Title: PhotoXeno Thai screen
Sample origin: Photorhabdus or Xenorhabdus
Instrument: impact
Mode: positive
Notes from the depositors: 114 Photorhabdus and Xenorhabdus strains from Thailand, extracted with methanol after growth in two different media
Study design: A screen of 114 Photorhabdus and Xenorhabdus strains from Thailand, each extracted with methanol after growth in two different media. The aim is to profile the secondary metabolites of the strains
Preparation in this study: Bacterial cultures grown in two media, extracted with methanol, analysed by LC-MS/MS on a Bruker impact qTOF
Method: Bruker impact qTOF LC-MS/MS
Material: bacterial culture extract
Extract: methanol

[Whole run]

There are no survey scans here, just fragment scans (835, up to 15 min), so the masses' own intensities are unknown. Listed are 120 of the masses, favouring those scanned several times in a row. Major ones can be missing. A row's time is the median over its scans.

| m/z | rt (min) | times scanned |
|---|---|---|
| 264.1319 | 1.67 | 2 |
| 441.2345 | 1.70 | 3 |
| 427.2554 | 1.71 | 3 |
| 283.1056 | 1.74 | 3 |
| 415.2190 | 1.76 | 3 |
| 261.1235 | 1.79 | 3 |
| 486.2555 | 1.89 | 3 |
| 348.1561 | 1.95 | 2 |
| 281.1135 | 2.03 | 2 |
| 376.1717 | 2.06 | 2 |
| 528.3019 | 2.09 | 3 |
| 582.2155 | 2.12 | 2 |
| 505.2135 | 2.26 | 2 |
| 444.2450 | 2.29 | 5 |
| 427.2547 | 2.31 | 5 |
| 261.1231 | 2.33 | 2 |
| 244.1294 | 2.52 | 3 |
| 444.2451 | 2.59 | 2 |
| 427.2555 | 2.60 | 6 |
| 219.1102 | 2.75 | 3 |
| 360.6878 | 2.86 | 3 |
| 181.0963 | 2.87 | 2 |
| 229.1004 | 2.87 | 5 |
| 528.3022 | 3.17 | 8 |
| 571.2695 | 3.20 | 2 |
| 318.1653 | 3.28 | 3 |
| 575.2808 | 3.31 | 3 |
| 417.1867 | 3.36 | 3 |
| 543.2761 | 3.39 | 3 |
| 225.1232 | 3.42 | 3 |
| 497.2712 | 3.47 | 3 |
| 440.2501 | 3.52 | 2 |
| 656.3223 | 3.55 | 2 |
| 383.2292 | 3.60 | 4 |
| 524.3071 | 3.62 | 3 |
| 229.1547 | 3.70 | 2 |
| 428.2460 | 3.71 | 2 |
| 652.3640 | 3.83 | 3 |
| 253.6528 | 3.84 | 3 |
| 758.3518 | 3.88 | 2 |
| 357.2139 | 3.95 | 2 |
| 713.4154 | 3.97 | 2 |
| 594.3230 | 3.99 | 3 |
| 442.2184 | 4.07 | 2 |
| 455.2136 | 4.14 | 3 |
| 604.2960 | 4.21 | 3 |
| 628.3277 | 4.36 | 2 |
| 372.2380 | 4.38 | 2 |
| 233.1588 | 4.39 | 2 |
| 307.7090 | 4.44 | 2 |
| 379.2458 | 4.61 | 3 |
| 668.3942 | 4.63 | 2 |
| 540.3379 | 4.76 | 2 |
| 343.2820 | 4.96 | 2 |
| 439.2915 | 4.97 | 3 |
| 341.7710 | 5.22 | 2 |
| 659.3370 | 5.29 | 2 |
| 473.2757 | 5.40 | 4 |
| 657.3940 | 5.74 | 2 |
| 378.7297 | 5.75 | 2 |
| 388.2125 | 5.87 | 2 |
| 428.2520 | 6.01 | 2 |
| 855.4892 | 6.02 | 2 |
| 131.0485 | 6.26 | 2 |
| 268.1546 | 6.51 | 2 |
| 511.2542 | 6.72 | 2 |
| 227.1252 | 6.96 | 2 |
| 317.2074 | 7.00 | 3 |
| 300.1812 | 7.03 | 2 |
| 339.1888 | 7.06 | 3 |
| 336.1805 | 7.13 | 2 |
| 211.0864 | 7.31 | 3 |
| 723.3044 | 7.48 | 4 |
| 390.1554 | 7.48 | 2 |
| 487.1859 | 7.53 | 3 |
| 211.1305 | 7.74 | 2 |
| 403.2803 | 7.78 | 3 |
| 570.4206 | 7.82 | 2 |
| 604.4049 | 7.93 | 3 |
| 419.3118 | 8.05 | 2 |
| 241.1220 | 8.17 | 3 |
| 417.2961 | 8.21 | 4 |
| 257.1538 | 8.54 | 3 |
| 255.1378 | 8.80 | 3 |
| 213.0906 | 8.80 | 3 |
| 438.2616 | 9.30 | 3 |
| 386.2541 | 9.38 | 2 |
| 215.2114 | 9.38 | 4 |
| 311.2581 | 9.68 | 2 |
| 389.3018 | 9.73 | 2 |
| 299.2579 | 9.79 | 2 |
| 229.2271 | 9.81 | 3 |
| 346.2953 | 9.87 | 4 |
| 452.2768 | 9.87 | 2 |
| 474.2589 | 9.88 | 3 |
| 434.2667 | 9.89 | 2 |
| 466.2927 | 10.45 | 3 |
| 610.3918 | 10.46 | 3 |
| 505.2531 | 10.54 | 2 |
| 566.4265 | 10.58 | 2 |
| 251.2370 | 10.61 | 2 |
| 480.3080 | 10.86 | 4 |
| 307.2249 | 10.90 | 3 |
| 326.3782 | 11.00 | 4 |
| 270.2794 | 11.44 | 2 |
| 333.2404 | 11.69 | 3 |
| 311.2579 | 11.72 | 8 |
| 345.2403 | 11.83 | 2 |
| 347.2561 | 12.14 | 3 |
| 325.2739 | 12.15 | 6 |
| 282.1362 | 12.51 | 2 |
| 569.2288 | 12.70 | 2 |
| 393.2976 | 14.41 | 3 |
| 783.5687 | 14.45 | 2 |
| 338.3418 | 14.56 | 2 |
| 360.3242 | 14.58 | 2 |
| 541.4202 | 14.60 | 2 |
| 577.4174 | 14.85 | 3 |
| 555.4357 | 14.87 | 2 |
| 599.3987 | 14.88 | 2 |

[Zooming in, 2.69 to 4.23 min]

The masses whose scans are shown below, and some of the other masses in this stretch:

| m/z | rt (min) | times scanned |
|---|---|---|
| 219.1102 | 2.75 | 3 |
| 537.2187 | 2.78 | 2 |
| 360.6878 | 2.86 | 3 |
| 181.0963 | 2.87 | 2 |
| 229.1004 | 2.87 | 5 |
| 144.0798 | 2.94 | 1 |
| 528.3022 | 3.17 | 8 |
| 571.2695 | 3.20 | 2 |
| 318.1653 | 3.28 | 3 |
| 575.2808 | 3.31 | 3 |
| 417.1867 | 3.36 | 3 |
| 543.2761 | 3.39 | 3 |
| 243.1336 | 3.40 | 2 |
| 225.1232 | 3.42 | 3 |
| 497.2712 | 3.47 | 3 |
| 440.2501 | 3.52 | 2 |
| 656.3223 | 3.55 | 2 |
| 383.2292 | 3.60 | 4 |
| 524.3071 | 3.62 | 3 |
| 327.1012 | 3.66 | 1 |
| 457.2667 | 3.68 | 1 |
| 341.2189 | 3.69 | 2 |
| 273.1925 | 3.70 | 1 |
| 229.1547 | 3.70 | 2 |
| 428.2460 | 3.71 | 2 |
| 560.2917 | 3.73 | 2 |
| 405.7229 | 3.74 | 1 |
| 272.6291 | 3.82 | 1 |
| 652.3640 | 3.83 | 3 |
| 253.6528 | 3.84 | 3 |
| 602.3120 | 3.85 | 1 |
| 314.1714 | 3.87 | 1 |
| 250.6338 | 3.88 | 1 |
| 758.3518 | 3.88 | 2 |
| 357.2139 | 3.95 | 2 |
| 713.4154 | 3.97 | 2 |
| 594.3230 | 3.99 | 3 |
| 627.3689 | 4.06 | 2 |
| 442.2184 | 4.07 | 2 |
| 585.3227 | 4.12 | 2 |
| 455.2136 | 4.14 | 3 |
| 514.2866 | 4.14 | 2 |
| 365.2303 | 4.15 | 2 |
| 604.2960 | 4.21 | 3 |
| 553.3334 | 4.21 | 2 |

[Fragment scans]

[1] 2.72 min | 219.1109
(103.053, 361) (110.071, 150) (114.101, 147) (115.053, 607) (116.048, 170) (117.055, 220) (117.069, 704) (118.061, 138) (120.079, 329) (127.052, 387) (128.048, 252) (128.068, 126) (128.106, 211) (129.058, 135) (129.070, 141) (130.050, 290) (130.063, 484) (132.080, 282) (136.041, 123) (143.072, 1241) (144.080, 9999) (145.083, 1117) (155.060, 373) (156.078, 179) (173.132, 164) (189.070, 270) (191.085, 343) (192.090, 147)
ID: Ion formula probably C12H15N2O2+. A better scan would help confirm this.
Peaks:
- 115.053: C9H7+
- 117.069: C9H9+
- 130.063: C9H8N+ (loss of C3H7NO2)
- 144.080: C10H10N+ (loss of C2H5NO2)

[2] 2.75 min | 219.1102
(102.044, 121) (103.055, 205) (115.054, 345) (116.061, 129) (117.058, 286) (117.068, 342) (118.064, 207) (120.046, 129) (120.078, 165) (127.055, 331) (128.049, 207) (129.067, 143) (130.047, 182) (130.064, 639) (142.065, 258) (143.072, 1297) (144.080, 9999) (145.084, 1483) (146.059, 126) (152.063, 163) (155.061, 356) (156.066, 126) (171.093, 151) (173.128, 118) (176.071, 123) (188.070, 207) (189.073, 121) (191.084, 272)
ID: Ion formula probably C12H15N2O2+. A better scan would help confirm this.
Peaks:
- 130.064: C9H8N+ (loss of C3H7NO2)
- 144.080: C10H10N+ (loss of C2H5NO2)

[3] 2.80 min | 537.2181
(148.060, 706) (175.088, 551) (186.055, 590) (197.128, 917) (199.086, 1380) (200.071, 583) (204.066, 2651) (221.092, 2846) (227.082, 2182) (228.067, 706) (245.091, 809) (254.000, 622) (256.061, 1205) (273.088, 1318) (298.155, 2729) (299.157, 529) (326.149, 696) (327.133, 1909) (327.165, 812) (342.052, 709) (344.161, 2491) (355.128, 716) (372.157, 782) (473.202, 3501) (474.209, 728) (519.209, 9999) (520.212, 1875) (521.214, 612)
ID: Neutral losses: H2O to 519.209, CH2O2 + H2O to 473.202. Candidate ion formulas, none certain: C29H33N2O8+, score 0.33; C25H39NaO9P+, score 0.08. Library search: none.

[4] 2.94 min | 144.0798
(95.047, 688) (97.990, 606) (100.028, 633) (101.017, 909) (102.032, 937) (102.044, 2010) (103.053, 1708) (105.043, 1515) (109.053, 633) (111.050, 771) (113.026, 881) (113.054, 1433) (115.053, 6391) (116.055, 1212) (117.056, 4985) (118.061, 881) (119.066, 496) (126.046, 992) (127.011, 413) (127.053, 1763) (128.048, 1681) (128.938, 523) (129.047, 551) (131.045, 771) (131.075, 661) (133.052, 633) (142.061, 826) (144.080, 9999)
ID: Composition C10H10N+; not identified further.
Peaks:
- 102.032: C7H4N+ (loss of C3H6)
- 103.053: C8H7+ (loss of C2H3N)
- 115.053: C9H7+ (loss of CH3N)
- 127.053: C10H7+ (loss of NH3)
- 128.048: C9H6N+ (loss of CH4)
- 144.080: C10H10N+ precursor

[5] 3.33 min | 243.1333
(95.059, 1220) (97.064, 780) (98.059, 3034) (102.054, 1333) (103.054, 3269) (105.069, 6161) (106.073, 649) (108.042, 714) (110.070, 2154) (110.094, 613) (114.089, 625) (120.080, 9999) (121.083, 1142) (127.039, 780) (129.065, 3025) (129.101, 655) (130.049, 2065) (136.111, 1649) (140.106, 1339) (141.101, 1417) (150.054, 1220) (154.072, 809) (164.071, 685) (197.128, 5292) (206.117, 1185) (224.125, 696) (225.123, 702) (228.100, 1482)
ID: C11H19N2O4+; most likely C11H18N2O4 as [M+H]+. No structure assigned.
Peaks:
- 95.059: C5H7N2+
- 97.064: C6H9O+
- 98.059: C5H8NO+
- 102.054: C4H8NO2+
- 103.054: C8H7+
- 105.069: C8H9+
- 110.094: C7H12N+
- 114.089: C6H12NO+
- 127.039: C6H7O3+
- 129.065: C5H9N2O2+
- 129.101: C6H13N2O+
- 130.049: C5H8NO3+
- 136.111: C9H14N+
- 140.106: C8H14NO+
- 141.101: C7H13N2O+
- 150.054: C8H8NO2+
- 164.071: C9H10NO2+
- 197.128: C10H17N2O2+ (loss of CH2O2)
- 225.123: C11H17N2O3+ (loss of H2O)

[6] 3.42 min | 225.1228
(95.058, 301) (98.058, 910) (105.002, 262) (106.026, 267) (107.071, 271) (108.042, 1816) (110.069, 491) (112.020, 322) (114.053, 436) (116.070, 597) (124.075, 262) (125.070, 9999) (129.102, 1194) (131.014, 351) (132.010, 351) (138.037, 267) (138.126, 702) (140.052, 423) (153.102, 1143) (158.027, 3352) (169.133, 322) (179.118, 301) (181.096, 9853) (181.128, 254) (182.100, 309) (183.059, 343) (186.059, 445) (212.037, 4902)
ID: Composition C11H17N2O3+; not identified further.
Peaks:
- 98.058: C5H8NO+
- 108.042: C6H6NO+
- 114.053: C5H8NO2+
- 116.070: C5H10NO2+
- 125.070: C6H9N2O+
- 129.102: C6H13N2O+ (loss of C5H4O2)
- 138.126: C9H16N+ (loss of C2HNO3)
- 153.102: C8H13N2O+ (loss of C3H4O2)
- 181.096: C9H13N2O2+ (loss of C2H4O)

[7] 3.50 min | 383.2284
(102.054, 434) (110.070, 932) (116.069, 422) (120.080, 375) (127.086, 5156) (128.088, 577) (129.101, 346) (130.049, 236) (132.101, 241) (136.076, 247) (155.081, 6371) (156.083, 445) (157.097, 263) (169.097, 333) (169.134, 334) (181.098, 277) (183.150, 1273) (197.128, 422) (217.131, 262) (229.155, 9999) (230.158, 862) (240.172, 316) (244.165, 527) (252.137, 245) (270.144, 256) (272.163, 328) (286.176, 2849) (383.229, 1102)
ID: C18H31N4O5+; most likely C18H30N4O5 as [M+H]+. No structure assigned. Likely class: Polypeptides.
Ranked candidates for C18H30N4O5 [M+H]+:
- CCC(C)C(NC(=O)C1CCCN1C(=O)CNC(=O)C1CCCN1)C(=O)O (in silico), p=9%
- CC(C)CC(NC(=O)C1CCCN1C(=O)CNC(=O)C1CCCN1)C(=O)O (in silico), p=5%
- other, p=86%
Peaks:
- 102.054: C4H8NO2+
- 110.070: C5H8N3+
- 116.069: C5H10NO2+
- 127.086: C6H11N2O+
- 155.081: C7H11N2O2+
- 183.150: C10H19N2O+
- 197.128: C10H17N2O2+
- 229.155: C11H21N2O3+
- 244.165: C11H22N3O3+
- 286.176: C13H24N3O4+ (loss of C5H7NO)
- 383.229: C18H31N4O5+ precursor

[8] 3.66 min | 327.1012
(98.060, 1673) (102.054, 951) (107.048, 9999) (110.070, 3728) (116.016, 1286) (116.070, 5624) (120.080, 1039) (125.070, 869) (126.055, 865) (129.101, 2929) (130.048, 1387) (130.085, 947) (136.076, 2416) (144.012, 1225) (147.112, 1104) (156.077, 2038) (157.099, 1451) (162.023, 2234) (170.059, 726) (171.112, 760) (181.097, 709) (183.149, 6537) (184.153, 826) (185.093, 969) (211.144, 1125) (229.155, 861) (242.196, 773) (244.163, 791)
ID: Fragments with one fitting formula: 116.070 C5H10NO2+, 102.054 C4H8NO2+. No formula scored well. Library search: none.

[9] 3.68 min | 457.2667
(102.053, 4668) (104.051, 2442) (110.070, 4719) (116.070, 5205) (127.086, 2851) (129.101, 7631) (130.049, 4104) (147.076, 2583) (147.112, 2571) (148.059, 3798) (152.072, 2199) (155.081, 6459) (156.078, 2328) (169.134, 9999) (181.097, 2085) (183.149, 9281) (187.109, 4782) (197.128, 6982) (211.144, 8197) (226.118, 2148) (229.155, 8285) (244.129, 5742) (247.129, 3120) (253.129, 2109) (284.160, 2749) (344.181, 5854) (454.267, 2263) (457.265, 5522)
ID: Fragments with one fitting formula: 116.070 C5H10NO2+, 102.053 C4H8NO2+. Candidate ion formulas, none certain: C26H37N2O5+, score 0.19. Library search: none.

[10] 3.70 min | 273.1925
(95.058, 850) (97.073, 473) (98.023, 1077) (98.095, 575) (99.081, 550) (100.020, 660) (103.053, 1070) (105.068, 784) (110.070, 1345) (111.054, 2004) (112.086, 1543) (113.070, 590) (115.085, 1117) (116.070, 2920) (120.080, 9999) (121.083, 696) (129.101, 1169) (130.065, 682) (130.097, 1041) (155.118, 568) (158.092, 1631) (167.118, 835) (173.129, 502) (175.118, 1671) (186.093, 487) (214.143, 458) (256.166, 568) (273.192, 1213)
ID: Candidate ion formulas, none certain: C12H25N4O3+, score 0.51; C17H25N2O+, score 0.45. The first would be C12H24N4O3 as [M+H]+. Assuming C12H25N4O3+: fragment formulas: 256.166 C12H22N3O3+, 214.143 C11H20NO3+, 175.118 C6H15N4O2+, 173.129 C8H17N2O2+, 167.118 C9H15N2O+, 158.092 C6H12N3O2+, 155.118 C8H15N2O+, 130.097 C5H12N3O+, 130.065 C9H8N+, 129.101 C6H13N2O+, 116.070 C5H10NO2+, 115.085 C5H11N2O+, 113.070 C5H9N2O+, 112.086 C5H10N3+, 111.054 C5H7N2O+, 110.070 C5H8N3+, 105.068 C8H9+, 103.053 C8H7+, 99.081 C6H11O+, 98.095 C6H12N+, 98.023 C4H4NO2+, 95.058 C5H7N2+. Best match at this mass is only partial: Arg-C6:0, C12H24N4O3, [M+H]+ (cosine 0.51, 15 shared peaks).

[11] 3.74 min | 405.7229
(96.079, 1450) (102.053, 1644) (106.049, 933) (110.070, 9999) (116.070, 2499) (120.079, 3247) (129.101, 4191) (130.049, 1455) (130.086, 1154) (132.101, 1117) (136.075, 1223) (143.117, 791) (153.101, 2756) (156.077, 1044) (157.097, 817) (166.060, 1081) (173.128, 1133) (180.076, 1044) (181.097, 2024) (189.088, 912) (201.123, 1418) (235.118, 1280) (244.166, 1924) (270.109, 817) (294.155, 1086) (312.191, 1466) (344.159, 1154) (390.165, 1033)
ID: Fragments with one fitting formula: 116.070 C5H10NO2+, 106.049 C3H8NO3+, 102.053 C4H8NO2+. No formula scored well. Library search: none.

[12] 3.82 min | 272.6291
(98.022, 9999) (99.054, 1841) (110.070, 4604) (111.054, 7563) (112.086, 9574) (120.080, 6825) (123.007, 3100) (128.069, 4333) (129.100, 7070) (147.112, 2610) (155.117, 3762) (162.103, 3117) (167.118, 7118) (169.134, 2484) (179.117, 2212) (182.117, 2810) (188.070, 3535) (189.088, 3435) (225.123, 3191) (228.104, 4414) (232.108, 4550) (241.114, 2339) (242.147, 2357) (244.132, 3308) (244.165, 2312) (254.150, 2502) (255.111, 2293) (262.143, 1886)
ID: No formula scored well. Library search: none.

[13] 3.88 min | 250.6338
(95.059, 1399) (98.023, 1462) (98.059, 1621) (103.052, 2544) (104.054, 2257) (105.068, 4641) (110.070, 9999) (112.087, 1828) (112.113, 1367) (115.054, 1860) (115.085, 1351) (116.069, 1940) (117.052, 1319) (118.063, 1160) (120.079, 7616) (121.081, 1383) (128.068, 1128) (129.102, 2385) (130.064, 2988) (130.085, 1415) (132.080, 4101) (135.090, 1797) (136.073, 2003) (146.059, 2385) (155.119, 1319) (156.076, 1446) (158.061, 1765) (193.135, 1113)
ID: No formula scored well. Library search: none.

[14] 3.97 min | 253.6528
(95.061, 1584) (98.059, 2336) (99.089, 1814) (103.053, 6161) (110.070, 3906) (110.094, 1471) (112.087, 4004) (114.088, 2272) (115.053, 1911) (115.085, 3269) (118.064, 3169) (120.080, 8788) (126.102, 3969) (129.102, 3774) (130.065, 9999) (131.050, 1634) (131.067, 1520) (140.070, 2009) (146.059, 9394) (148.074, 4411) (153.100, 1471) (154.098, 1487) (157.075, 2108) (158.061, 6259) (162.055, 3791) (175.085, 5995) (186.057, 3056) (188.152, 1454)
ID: No formula scored well. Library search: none.

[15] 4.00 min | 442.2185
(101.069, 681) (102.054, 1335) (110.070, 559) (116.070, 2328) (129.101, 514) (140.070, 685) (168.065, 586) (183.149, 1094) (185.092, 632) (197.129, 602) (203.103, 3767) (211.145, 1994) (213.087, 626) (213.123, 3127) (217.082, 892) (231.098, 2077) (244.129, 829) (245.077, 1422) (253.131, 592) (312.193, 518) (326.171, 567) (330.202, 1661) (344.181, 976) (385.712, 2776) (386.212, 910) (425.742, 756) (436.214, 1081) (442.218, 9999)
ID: Fragments with one fitting formula: 116.070 C5H10NO2+, 102.054 C4H8NO2+, 101.069 C4H9N2O+. No formula scored well. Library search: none.

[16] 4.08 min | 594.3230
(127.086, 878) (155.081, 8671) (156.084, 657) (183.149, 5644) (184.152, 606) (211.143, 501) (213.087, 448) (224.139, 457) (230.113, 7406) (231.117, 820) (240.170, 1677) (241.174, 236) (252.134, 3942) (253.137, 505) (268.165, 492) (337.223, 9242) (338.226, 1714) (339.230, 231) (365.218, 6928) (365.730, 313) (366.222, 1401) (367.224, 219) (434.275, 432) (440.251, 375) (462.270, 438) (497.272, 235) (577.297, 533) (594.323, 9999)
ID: Tentatively CCC(C)C(NC(=O)C1CCCN1C(=O)CNC(=O)C1CCCN1)C(=O)N1CCCC1C(=O)NC(CC(N)=O)C(=O)O or a related isomer (C27H43N7O8, [M+H]+).
Peaks:
- 127.086: C6H11N2O+
- 155.081: C7H11N2O2+
- 183.149: C10H19N2O+
- 211.143: C11H19N2O2+
- 224.139: C11H18N3O2+
- 462.270: C23H36N5O5+
- 577.297: C27H41N6O8+ (loss of NH3)
- 594.323: C27H44N7O8+ precursor

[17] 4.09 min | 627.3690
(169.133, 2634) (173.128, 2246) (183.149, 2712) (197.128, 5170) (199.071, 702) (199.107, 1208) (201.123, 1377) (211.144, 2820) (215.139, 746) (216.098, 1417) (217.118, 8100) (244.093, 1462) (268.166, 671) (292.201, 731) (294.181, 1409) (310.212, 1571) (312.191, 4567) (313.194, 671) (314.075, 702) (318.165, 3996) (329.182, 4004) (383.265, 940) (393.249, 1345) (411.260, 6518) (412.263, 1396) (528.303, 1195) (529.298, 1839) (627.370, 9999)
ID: Tentatively CCC(C)C(NC(=O)C1CCCN1C(=O)C(N)C(C)C)C(=O)NC(C(=O)N1CCCC1C(=O)NC(C(=O)O)C(C)O)C(C)O or a related isomer (C29H50N6O9, [M+H]+). Likely class: Polypeptides.
Ranked candidates for C29H50N6O9 [M+H]+:
- CCC(C)C(NC(=O)C1CCCN1C(=O)C(N)C(C)C)C(=O)NC(C(=O)N1CCCC1C(=O)NC(C(=O)O)C(C)O)C(C)O, p=26%
- CC(C)CC(NC(=O)C1CCCN1C(=O)C(N)C(C)C)C(=O)NC(C(=O)N1CCCC1C(=O)NC(C(=O)O)C(C)O)C(C)O (in silico), p=6%
- other, p=68%
Peaks:
- 169.133: C9H17N2O+
- 173.128: C8H17N2O2+
- 183.149: C10H19N2O+
- 197.128: C10H17N2O2+
- 199.107: C9H15N2O3+
- 201.123: C9H17N2O3+
- 211.144: C11H19N2O2+
- 215.139: C10H19N2O3+
- 216.098: C8H14N3O4+
- 528.303: C24H42N5O8+ (loss of C5H9NO)
- 627.370: C29H51N6O9+ precursor

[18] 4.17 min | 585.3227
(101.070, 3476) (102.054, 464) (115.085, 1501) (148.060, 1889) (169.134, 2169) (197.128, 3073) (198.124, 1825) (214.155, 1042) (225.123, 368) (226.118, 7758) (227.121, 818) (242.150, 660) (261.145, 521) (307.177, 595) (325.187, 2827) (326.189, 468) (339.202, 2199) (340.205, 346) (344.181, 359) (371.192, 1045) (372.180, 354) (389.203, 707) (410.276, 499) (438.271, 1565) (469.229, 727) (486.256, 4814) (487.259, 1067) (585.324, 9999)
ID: Tentatively CC(C)CC(NC(=O)C(CCC(N)=O)NC(=O)C1CCCN1C(=O)C(N)C(C)C)C(=O)NC(CCC(=O)O)C(=O)O or a related isomer (C26H44N6O9, [M+H]+). Likely class: Polypeptides.
Ranked candidates for C26H44N6O9 [M+H]+:
- CC(C)CC(NC(=O)C(CCC(N)=O)NC(=O)C1CCCN1C(=O)C(N)C(C)C)C(=O)NC(CCC(=O)O)C(=O)O, p=22%
- CCC(C)C(NC(=O)C(CCC(N)=O)NC(=O)C1CCCN1C(=O)C(N)C(C)C)C(=O)NC(CCC(=O)O)C(=O)O (in silico), p=4%
- other, p=74%
Peaks:
- 101.070: C4H9N2O+
- 102.054: C4H8NO2+
- 115.085: C5H11N2O+
- 169.134: C9H17N2O+
- 197.128: C10H17N2O2+
- 214.155: C10H20N3O2+
- 226.118: C10H16N3O3+
- 371.192: C16H27N4O6+
- 469.229: C21H33N4O8+
- 486.256: C21H36N5O8+ (loss of C5H9NO)
- 585.324: C26H45N6O9+ precursor

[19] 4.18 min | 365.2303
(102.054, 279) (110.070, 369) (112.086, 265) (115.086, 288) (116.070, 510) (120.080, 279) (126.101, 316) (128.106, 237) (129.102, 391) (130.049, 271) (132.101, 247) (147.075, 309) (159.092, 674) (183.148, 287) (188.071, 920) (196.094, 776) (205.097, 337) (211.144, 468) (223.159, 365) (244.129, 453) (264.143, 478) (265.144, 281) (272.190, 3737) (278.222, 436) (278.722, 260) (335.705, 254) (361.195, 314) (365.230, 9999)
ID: Fragments with one fitting formula: 116.070 C5H10NO2+, 115.086 C5H11N2O+, 102.054 C4H8NO2+. No formula scored well. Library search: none.

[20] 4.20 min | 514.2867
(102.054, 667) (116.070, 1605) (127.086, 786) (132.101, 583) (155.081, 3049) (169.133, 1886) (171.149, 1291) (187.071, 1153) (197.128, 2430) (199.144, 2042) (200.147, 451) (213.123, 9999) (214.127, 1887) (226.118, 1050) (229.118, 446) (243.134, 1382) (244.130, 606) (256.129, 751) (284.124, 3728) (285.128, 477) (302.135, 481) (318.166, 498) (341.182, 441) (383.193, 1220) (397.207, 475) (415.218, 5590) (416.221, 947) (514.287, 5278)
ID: C23H40N5O8+; most likely C23H39N5O8 as [M+H]+. No structure assigned.
Peaks:
- 102.054: C4H8NO2+
- 116.070: C5H10NO2+
- 127.086: C6H11N2O+
- 132.101: C6H14NO2+
- 155.081: C7H11N2O2+
- 169.133: C9H17N2O+
- 171.149: C9H19N2O+
- 187.071: C7H11N2O4+
- 197.128: C10H17N2O2+
- 199.144: C10H19N2O2+
- 213.123: C10H17N2O3+
- 226.118: C10H16N3O3+
- 229.118: C10H17N2O4+
- 284.124: C12H18N3O5+
- 302.135: C12H20N3O6+
- 397.207: C18H29N4O6+
- 415.218: C18H31N4O7+ (loss of C5H9NO)
- 514.287: C23H40N5O8+ precursor

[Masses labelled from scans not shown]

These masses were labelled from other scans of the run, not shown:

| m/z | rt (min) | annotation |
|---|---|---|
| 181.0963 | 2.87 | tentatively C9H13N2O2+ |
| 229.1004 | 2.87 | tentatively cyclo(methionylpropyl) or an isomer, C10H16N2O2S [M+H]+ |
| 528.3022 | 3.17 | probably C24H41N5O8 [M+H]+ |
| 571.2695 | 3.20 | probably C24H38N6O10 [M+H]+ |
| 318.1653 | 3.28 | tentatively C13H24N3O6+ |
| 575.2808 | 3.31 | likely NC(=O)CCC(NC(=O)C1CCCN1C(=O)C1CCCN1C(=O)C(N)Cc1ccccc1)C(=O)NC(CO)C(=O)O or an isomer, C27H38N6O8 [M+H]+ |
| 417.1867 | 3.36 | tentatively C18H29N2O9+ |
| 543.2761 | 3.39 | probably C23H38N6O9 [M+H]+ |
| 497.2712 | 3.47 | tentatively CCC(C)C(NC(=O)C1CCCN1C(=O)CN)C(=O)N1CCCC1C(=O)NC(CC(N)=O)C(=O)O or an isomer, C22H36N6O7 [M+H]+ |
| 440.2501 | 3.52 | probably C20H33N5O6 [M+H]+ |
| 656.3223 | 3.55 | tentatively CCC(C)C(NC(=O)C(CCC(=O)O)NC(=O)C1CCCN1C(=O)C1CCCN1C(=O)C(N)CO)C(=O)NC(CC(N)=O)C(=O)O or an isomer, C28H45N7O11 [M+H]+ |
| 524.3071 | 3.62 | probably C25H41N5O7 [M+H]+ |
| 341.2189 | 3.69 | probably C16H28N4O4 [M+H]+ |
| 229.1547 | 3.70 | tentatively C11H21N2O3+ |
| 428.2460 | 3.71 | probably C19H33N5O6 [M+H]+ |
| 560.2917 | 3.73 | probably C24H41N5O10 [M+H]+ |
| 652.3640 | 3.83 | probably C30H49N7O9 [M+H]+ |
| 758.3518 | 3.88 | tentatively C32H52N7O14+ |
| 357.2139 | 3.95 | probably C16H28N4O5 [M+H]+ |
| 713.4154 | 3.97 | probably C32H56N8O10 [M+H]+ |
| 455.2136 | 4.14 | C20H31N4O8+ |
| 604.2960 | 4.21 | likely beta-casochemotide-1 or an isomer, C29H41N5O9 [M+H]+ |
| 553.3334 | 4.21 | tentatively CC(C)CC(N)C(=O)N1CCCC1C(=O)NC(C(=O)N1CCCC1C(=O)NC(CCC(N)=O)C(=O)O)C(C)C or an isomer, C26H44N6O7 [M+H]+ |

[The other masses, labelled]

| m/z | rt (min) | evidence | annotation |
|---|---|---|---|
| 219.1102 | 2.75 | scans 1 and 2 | tentatively C12H15N2O2+ |
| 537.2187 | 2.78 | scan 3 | unknown |
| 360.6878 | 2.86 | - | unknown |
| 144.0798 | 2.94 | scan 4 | C10H10N+ |
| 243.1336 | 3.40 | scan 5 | probably C11H18N2O4 [M+H]+ |
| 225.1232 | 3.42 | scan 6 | C11H17N2O3+ |
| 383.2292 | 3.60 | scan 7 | probably C18H30N4O5 [M+H]+ |
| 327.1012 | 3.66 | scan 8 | unknown |
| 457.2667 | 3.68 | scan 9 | unknown |
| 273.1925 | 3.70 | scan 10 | unknown |
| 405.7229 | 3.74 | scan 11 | unknown |
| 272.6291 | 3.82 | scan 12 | unknown |
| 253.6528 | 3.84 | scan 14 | unknown |
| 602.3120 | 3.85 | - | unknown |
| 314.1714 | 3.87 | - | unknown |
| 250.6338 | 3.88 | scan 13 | unknown |
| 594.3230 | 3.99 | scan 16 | tentatively CCC(C)C(NC(=O)C1CCCN1C(=O)CNC(=O)C1CCCN1)C(=O)N1CCCC1C(=O)NC(CC(N)=O)C(=O)O or an isomer, C27H43N7O8 [M+H]+ |
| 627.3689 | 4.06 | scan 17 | tentatively CCC(C)C(NC(=O)C1CCCN1C(=O)C(N)C(C)C)C(=O)NC(C(=O)N1CCCC1C(=O)NC(C(=O)O)C(C)O)C(C)O or an isomer, C29H50N6O9 [M+H]+ |
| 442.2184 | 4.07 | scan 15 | unknown |
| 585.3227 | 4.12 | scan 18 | tentatively CC(C)CC(NC(=O)C(CCC(N)=O)NC(=O)C1CCCN1C(=O)C(N)C(C)C)C(=O)NC(CCC(=O)O)C(=O)O or an isomer, C26H44N6O9 [M+H]+ |
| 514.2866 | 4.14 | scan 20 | probably C23H39N5O8 [M+H]+ |
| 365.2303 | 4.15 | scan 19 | unknown |